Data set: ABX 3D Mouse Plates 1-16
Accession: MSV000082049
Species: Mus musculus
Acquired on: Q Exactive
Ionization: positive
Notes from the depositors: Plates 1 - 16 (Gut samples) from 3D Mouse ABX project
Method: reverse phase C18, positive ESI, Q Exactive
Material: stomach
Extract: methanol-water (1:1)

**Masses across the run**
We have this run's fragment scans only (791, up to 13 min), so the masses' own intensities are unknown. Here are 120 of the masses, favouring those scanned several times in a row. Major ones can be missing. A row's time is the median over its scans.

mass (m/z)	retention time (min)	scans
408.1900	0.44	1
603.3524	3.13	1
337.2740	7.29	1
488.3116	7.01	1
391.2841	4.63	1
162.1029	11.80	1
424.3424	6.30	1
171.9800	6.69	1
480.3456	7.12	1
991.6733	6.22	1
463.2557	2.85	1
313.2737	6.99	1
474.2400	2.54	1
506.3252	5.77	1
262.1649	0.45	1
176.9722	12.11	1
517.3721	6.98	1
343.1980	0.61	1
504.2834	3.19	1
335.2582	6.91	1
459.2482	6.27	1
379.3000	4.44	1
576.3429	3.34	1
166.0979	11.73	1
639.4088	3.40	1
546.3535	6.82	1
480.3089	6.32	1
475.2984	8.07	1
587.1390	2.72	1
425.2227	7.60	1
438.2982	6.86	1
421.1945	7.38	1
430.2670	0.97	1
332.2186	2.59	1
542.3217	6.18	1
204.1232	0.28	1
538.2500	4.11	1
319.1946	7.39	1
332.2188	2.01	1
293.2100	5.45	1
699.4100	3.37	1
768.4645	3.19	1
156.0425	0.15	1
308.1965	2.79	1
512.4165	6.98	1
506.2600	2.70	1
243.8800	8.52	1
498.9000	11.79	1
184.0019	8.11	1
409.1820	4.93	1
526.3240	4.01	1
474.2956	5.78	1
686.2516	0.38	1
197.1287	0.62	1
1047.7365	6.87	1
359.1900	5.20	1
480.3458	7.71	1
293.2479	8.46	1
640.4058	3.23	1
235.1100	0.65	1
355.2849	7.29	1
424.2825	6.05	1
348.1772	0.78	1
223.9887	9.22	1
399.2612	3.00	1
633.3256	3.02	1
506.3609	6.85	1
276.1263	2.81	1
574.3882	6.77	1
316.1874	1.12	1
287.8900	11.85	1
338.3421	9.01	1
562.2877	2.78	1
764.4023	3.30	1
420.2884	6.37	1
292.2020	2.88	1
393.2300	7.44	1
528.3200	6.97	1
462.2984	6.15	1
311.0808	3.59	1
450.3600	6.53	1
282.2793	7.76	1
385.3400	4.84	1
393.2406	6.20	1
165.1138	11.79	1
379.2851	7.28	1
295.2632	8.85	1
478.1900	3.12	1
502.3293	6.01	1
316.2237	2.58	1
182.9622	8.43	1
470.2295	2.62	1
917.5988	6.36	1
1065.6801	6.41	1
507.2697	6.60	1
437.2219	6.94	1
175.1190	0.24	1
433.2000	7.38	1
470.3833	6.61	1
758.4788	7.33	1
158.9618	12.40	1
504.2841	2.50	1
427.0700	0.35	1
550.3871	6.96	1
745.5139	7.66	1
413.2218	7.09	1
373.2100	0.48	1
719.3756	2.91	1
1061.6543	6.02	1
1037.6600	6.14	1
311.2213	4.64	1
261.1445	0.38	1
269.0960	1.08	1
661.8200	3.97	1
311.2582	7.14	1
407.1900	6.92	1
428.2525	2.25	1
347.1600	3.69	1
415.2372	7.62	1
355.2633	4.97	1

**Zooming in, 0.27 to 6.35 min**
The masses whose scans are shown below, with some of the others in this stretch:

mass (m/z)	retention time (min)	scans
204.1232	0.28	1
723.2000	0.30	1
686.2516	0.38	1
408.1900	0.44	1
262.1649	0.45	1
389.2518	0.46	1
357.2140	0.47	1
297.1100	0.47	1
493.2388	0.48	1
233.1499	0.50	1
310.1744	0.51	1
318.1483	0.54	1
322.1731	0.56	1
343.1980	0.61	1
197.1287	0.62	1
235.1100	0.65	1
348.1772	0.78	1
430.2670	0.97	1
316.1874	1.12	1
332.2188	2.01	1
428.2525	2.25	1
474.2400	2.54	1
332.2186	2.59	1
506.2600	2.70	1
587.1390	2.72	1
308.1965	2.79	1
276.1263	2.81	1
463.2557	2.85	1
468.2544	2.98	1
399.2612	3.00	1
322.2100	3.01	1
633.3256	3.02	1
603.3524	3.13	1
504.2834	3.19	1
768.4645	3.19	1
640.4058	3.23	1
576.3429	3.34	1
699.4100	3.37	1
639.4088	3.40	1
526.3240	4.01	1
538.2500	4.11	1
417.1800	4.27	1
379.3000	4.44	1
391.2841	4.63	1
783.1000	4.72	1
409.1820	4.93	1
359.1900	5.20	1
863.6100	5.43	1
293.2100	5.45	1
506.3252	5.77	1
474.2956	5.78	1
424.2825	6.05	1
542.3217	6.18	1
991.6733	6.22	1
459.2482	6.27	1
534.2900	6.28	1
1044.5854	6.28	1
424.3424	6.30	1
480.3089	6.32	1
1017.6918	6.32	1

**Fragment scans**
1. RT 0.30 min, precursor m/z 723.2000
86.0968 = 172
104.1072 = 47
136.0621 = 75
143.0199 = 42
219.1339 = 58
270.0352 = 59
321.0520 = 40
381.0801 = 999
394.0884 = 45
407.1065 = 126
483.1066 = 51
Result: Fragments with one fitting formula: 136.0621 C5H6N5+, 86.0968 C5H12N+. Commonly read as 86.0968 (leucine or isoleucine immonium), though other structures fit. No formula scored well. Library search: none.

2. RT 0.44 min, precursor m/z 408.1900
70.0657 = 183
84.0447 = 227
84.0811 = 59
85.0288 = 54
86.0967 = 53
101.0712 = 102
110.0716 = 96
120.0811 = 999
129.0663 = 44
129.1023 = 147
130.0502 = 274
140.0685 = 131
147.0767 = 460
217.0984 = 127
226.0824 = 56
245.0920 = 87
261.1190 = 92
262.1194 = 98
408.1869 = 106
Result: Likely Phe-Asn-Gln, NC(=O)CCC(NC(=O)C(CC(N)=O)NC(=O)C(N)Cc1ccccc1)C(=O)O or a close isomer (C18H25N5O6, [M+H]+). Confidence 0.74. Class: Polypeptides.
Assigned peaks:
408.1869 C18H26N5O6+ (precursor)
262.1194 C13H16N3O3+
261.1190 C9H17N4O5+
245.0920 C13H13N2O3+
226.0824 C9H12N3O4+
217.0984 C12H13N2O2+
147.0767 C5H11N2O3+
130.0502 C5H8NO3+
129.1023 C6H13N2O+
129.0663 C5H9N2O2+
120.0811 C8H10N+
110.0716 C5H8N3+
101.0712 C4H9N2O+
86.0967 C5H12N+
85.0288 C4H5O2+
84.0811 C5H10N+
84.0447 C4H6NO+
70.0657 C4H8N+

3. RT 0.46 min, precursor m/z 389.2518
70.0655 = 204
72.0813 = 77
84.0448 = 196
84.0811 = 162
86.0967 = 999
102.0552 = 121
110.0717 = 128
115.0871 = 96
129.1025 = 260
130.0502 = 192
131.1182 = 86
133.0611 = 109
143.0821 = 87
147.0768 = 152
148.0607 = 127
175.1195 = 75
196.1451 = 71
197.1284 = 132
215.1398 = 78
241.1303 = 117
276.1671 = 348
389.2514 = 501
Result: Ion formula probably C16H33N6O5+. Confidence 0.62.
Assigned peaks:
389.2514 C16H33N6O5+ (precursor)
276.1671 C10H22N5O4+
241.1303 C10H17N4O3+
215.1398 C10H19N2O3+
197.1284 C10H17N2O2+
196.1451 C10H18N3O+
175.1195 C6H15N4O2+
148.0607 C5H10NO4+
147.0768 C5H11N2O3+
143.0821 C6H11N2O2+
133.0611 C4H9N2O3+
131.1182 C6H15N2O+
130.0502 C5H8NO3+
129.1025 C6H13N2O+
115.0871 C5H11N2O+
110.0717 C5H8N3+
102.0552 C4H8NO2+
86.0967 C5H12N+
84.0811 C5H10N+
84.0448 C4H6NO+
72.0813 C4H10N+
70.0655 C4H8N+

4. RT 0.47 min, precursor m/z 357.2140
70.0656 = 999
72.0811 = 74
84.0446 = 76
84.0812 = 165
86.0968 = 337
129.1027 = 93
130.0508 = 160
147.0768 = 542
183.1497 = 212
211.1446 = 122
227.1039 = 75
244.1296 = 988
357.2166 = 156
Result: Ion C16H29N4O5+, likely [M+H]+ of C16H28N4O5; structure open. Confidence 1.00.
Assigned peaks:
357.2166 C16H29N4O5+ (precursor)
244.1296 C10H18N3O4+
227.1039 C10H15N2O4+
211.1446 C11H19N2O2+
183.1497 C10H19N2O+
147.0768 C5H11N2O3+
130.0508 C5H8NO3+
129.1027 C6H13N2O+
86.0968 C5H12N+
84.0812 C5H10N+
84.0446 C4H6NO+
72.0811 C4H10N+
70.0656 C4H8N+
Possible structures for C16H28N4O5 [M+H]+ (probability):
Leu-Pro-Gln, CC(C)CC(N)C(=O)N1CCCC1C(=O)NC(CCC(N)=O)C(=O)O 24%
Ile-Pro-Gln, CCC(C)C(N)C(=O)N1CCCC1C(=O)NC(CCC(N)=O)C(=O)O 15%
none of these 61%

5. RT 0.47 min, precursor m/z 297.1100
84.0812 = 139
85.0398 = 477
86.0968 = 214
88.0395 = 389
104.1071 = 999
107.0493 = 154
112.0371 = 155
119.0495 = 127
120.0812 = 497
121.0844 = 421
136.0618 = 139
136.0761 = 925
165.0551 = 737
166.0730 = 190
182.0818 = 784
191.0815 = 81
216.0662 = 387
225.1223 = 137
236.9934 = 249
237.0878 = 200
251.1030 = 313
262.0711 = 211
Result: Composition C13H17N2O6+; not identified further. Confidence 1.00. Class: Carboxylic acids and derivatives.
Assigned peaks:
262.0711 C13H12NO5+
251.1030 C12H15N2O4+
237.0878 C11H13N2O4+
216.0662 C12H10NO3+
191.0815 C10H11N2O2+
182.0818 C9H12NO3+
165.0551 C9H9O3+
136.0761 C8H10NO+
120.0812 C8H10N+
119.0495 C8H7O+
107.0493 C7H7O+
88.0395 C3H6NO2+
86.0968 C5H12N+
85.0398 C3H5N2O+
84.0812 C5H10N+

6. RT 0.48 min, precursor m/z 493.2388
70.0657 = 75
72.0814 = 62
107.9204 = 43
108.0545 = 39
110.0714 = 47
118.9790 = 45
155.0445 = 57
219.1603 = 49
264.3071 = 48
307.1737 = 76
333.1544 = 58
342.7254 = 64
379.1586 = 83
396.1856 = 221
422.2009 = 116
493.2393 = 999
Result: Ion C20H34N6NaO7+, likely [M+Na]+ of C20H34N6O7; structure open. Confidence 0.85. Class: Polypeptides. This scan alone may not settle the call.
Assigned peaks:
493.2393 C20H34N6NaO7+ (precursor)
422.2009 C17H29N5NaO6+
396.1856 C15H27N5NaO6+
379.1586 C15H24N4NaO6+
333.1544 C14H22N4NaO4+
110.0714 C5H8N3+
72.0814 C4H10N+
70.0657 C4H8N+

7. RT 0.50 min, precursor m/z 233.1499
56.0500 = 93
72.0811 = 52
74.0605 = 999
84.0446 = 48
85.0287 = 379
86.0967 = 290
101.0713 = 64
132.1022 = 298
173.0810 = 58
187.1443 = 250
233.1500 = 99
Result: Ion C10H21N2O4+, likely [M+H]+ of C10H20N2O4; structure open. Confidence 0.96. Class: Carboxylic acids and derivatives.
Assigned peaks:
233.1500 C10H21N2O4+ (precursor)
187.1443 C9H19N2O2+
173.0810 C8H13O4+
132.1022 C6H14NO2+
101.0713 C4H9N2O+
86.0967 C5H12N+
85.0287 C4H5O2+
84.0446 C4H6NO+
74.0605 C3H8NO+
72.0811 C4H10N+
56.0500 C3H6N+

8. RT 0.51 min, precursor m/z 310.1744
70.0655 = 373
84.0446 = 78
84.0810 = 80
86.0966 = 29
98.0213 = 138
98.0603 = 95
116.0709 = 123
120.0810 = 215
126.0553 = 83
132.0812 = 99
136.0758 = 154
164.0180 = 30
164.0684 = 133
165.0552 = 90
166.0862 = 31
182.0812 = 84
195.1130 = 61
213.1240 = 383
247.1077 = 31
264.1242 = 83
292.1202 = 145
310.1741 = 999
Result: Fragments with one fitting formula: 136.0758 C8H10NO+, 126.0553 C6H8NO2+, 116.0709 C5H10NO2+, 98.0603 C5H8NO+, 86.0966 C5H12N+, 84.0810 C5H10N+, 84.0446 C4H6NO+, 70.0655 C4H8N+. Commonly read as 136.0758 (tyrosine immonium), 84.0810 (lysine or pipecolate immonium), 84.0446 (glutamate or glutamine fragment), though other structures fit. Candidate ion formulas, none certain: C13H25N3NaO4+ 0.12. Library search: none.

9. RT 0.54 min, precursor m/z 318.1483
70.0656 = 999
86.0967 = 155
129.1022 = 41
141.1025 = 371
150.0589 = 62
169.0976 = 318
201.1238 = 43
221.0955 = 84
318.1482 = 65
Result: Tentatively Pro-Ala-Met, CSCCC(NC(=O)C(C)NC(=O)C1CCCN1)C(=O)O or a related isomer (C13H23N3O4S, [M+H]+). Confidence 0.55. Class: Carboxylic acids and derivatives.
Assigned peaks:
318.1482 C13H24N3O4S+ (precursor)
221.0955 C8H17N2O3S+
201.1238 C9H17N2O3+
169.0976 C8H13N2O2+
150.0589 C5H12NO2S+
141.1025 C7H13N2O+
129.1022 C6H13N2O+
86.0967 C5H12N+
70.0656 C4H8N+

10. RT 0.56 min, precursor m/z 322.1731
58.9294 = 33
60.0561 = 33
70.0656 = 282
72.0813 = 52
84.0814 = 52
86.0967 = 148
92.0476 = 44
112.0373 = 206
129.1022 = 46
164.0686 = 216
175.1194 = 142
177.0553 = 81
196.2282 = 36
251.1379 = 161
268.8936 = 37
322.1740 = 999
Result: Ion formula probably C14H25N3NaO4+. Another ion of the same compound would help confirm this. Confidence 0.69.
Assigned peaks:
322.1740 C14H25N3NaO4+ (precursor)
251.1379 C11H20N2NaO3+
177.0553 C10H9O3+
164.0686 C7H11NNaO2+
129.1022 C6H13N2O+
112.0373 C3H7NNaO2+
92.0476 C4H7NNa+
86.0967 C5H12N+
84.0814 C5H10N+
72.0813 C4H10N+
70.0656 C4H8N+

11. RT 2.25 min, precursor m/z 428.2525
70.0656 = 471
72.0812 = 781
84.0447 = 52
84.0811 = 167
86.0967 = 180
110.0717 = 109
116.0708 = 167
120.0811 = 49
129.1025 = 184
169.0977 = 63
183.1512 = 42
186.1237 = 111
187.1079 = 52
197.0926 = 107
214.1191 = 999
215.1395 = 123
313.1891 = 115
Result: Ion C19H34N5O6+, likely [M+H]+ of C19H33N5O6; structure open. Confidence 0.85. Class: Carboxylic acids and derivatives.
Assigned peaks:
215.1395 C10H19N2O3+
214.1191 C9H16N3O3+
197.0926 C9H13N2O3+
187.1079 C8H15N2O3+
186.1237 C8H16N3O2+
169.0977 C8H13N2O2+
129.1025 C6H13N2O+
120.0811 C8H10N+
116.0708 C5H10NO2+
110.0717 C5H8N3+
86.0967 C5H12N+
84.0811 C5H10N+
84.0447 C4H6NO+
72.0812 C4H10N+
70.0656 C4H8N+

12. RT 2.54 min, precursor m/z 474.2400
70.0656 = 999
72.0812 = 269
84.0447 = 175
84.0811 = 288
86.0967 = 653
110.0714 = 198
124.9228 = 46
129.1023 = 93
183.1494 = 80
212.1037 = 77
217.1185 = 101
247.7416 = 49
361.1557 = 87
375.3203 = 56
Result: Fragments with one fitting formula: 129.1023 C6H13N2O+, 110.0714 C5H8N3+, 86.0967 C5H12N+, 84.0811 C5H10N+, 84.0447 C4H6NO+, 72.0812 C4H10N+, 70.0656 C4H8N+. Commonly read as 110.0714 (histidine immonium), 86.0967 (leucine or isoleucine immonium), 84.0811 (lysine or pipecolate immonium), though other structures fit. Candidate ion formulas, none certain: C28H32N3O4+ 0.11. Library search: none.

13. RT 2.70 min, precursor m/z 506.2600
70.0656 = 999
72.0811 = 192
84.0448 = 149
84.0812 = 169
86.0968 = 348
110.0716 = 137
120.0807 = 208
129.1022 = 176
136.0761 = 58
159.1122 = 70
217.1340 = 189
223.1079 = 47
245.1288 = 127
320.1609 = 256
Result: Ion formula probably C24H36N5O7+. Another ion of the same compound would help confirm this. Confidence 0.51.
Assigned peaks:
320.1609 C16H22N3O4+
245.1288 C14H17N2O2+
223.1079 C11H15N2O3+
217.1340 C13H17N2O+
136.0761 C8H10NO+
129.1022 C6H13N2O+
120.0807 C8H10N+
110.0716 C5H8N3+
86.0968 C5H12N+
84.0812 C5H10N+
84.0448 C4H6NO+
72.0811 C4H10N+
70.0656 C4H8N+

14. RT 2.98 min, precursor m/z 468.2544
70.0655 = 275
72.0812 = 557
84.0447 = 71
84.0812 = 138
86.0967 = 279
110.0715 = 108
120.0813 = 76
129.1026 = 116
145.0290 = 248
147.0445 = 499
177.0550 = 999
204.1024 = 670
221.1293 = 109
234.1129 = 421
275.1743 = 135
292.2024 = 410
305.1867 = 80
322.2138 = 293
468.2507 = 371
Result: Fragments with one fitting formula: 129.1026 C6H13N2O+, 120.0813 C8H10N+, 110.0715 C5H8N3+, 86.0967 C5H12N+, 84.0812 C5H10N+, 84.0447 C4H6NO+, 72.0812 C4H10N+, 70.0655 C4H8N+. Commonly read as 86.0967 (leucine or isoleucine immonium), 70.0655 (proline immonium), though other structures fit. No formula scored well. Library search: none.

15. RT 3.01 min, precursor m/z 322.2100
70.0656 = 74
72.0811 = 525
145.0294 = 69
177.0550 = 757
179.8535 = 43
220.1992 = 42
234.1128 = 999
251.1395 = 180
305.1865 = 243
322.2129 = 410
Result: Fragments with one fitting formula: 72.0811 C4H10N+, 70.0656 C4H8N+. Candidate ion formulas, none certain: C15H29N3NaO3+ 0.18. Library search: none.

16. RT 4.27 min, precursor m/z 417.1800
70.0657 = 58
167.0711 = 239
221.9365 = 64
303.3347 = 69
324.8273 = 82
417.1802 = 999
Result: Fragments with one fitting formula: 167.0711 C9H11O3+, 70.0657 C4H8N+. Commonly read as 70.0657 (proline immonium), though other structures fit. No formula scored well. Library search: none.

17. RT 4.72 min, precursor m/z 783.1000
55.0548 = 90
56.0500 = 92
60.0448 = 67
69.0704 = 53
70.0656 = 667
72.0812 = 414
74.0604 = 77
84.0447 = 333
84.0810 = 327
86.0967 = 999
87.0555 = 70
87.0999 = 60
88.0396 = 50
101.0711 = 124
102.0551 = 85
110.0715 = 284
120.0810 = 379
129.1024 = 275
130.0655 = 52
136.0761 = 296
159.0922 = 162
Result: Fragments with one fitting formula: 159.0922 C10H11N2+, 136.0761 C8H10NO+, 130.0655 C9H8N+, 129.1024 C6H13N2O+, 120.0810 C8H10N+, 110.0715 C5H8N3+, 102.0551 C4H8NO2+, 101.0711 C4H9N2O+, 87.0555 C3H7N2O+, 86.0967 C5H12N+, 84.0810 C5H10N+, 84.0447 C4H6NO+, 74.0604 C3H8NO+, 72.0812 C4H10N+, 70.0656 C4H8N+, 69.0704 C5H9+, 60.0448 C2H6NO+, 56.0500 C3H6N+, 55.0548 C4H7+. Commonly read as 159.0922 (tryptophan immonium), 136.0761 (tyrosine immonium), 120.0810 (phenylalanine immonium), though other structures fit. No formula scored well. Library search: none.

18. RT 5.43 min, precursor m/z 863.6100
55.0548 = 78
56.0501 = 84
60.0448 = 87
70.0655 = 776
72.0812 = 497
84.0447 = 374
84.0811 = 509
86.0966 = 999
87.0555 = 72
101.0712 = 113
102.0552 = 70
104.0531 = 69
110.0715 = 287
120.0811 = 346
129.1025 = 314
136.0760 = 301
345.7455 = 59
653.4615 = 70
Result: Fragments with one fitting formula: 136.0760 C8H10NO+, 129.1025 C6H13N2O+, 120.0811 C8H10N+, 110.0715 C5H8N3+, 102.0552 C4H8NO2+, 101.0712 C4H9N2O+, 87.0555 C3H7N2O+, 86.0966 C5H12N+, 84.0811 C5H10N+, 84.0447 C4H6NO+, 72.0812 C4H10N+, 70.0655 C4H8N+, 60.0448 C2H6NO+, 56.0501 C3H6N+, 55.0548 C4H7+. Commonly read as 136.0760 (tyrosine immonium), 120.0811 (phenylalanine immonium), 110.0715 (histidine immonium), though other structures fit. No formula scored well. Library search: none.

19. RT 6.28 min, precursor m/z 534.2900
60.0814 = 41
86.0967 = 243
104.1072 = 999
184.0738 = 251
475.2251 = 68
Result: Fragments with one fitting formula: 104.1072 C5H14NO+, 86.0967 C5H12N+. Commonly read as 104.1072 (choline), though other structures fit. No formula scored well. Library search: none.

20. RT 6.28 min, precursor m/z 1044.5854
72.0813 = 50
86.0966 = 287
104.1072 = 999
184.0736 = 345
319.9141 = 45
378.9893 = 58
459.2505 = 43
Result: Fragments with one fitting formula: 104.1072 C5H14NO+, 86.0966 C5H12N+, 72.0813 C4H10N+. Commonly read as 104.1072 (choline), though other structures fit. No formula scored well. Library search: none.

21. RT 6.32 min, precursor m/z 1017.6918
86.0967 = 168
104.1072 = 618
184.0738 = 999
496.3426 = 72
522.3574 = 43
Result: Fragments with one fitting formula: 104.1072 C5H14NO+, 86.0967 C5H12N+. Commonly read as 104.1072 (choline), though other structures fit. No formula scored well. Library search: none.

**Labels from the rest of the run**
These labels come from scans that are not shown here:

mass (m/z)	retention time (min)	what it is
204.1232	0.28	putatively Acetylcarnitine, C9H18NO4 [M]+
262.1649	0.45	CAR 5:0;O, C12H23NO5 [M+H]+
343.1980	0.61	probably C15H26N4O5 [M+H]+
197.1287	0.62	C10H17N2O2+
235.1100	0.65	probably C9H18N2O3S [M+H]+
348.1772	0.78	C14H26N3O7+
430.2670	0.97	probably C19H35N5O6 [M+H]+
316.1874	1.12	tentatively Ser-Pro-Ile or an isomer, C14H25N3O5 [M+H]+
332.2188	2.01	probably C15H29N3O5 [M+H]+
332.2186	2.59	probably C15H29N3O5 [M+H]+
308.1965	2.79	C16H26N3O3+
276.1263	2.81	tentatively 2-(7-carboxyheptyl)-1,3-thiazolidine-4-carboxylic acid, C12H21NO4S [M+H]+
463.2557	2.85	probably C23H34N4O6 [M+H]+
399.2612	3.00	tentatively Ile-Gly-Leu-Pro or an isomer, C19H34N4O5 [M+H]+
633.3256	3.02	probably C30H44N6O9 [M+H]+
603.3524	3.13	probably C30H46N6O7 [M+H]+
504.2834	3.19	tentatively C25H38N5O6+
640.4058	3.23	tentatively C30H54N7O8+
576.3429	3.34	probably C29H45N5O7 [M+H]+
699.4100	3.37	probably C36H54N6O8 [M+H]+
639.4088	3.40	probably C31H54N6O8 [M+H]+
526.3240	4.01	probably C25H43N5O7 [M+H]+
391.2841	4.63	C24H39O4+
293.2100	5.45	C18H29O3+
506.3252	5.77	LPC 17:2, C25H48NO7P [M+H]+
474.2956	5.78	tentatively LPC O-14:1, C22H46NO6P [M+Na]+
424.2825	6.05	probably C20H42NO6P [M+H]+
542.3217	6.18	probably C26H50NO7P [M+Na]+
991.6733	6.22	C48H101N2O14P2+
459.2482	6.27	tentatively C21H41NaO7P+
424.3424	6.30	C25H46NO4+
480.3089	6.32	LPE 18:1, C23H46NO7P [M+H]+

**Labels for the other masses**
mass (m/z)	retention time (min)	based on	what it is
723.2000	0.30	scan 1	unknown
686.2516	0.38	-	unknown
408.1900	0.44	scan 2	likely Phe-Asn-Gln or an isomer, C18H25N5O6 [M+H]+
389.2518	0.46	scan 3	tentatively C16H33N6O5+
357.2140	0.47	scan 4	probably C16H28N4O5 [M+H]+
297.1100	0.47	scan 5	C13H17N2O6+
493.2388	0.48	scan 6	probably C20H34N6O7 [M+Na]+
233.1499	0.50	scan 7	probably C10H20N2O4 [M+H]+
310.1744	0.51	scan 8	unknown
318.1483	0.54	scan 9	tentatively Pro-Ala-Met or an isomer, C13H23N3O4S [M+H]+
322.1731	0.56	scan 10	tentatively C14H25N3NaO4+
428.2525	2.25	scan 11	probably C19H33N5O6 [M+H]+
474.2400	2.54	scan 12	unknown
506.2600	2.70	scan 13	tentatively C24H36N5O7+
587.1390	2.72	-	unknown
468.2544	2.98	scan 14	unknown
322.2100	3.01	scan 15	unknown
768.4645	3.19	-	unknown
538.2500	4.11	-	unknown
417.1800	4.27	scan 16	unknown
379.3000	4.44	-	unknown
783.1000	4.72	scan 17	unknown
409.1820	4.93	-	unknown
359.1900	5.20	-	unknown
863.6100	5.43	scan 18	unknown
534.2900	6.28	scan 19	unknown
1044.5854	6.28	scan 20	unknown
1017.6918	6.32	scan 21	unknown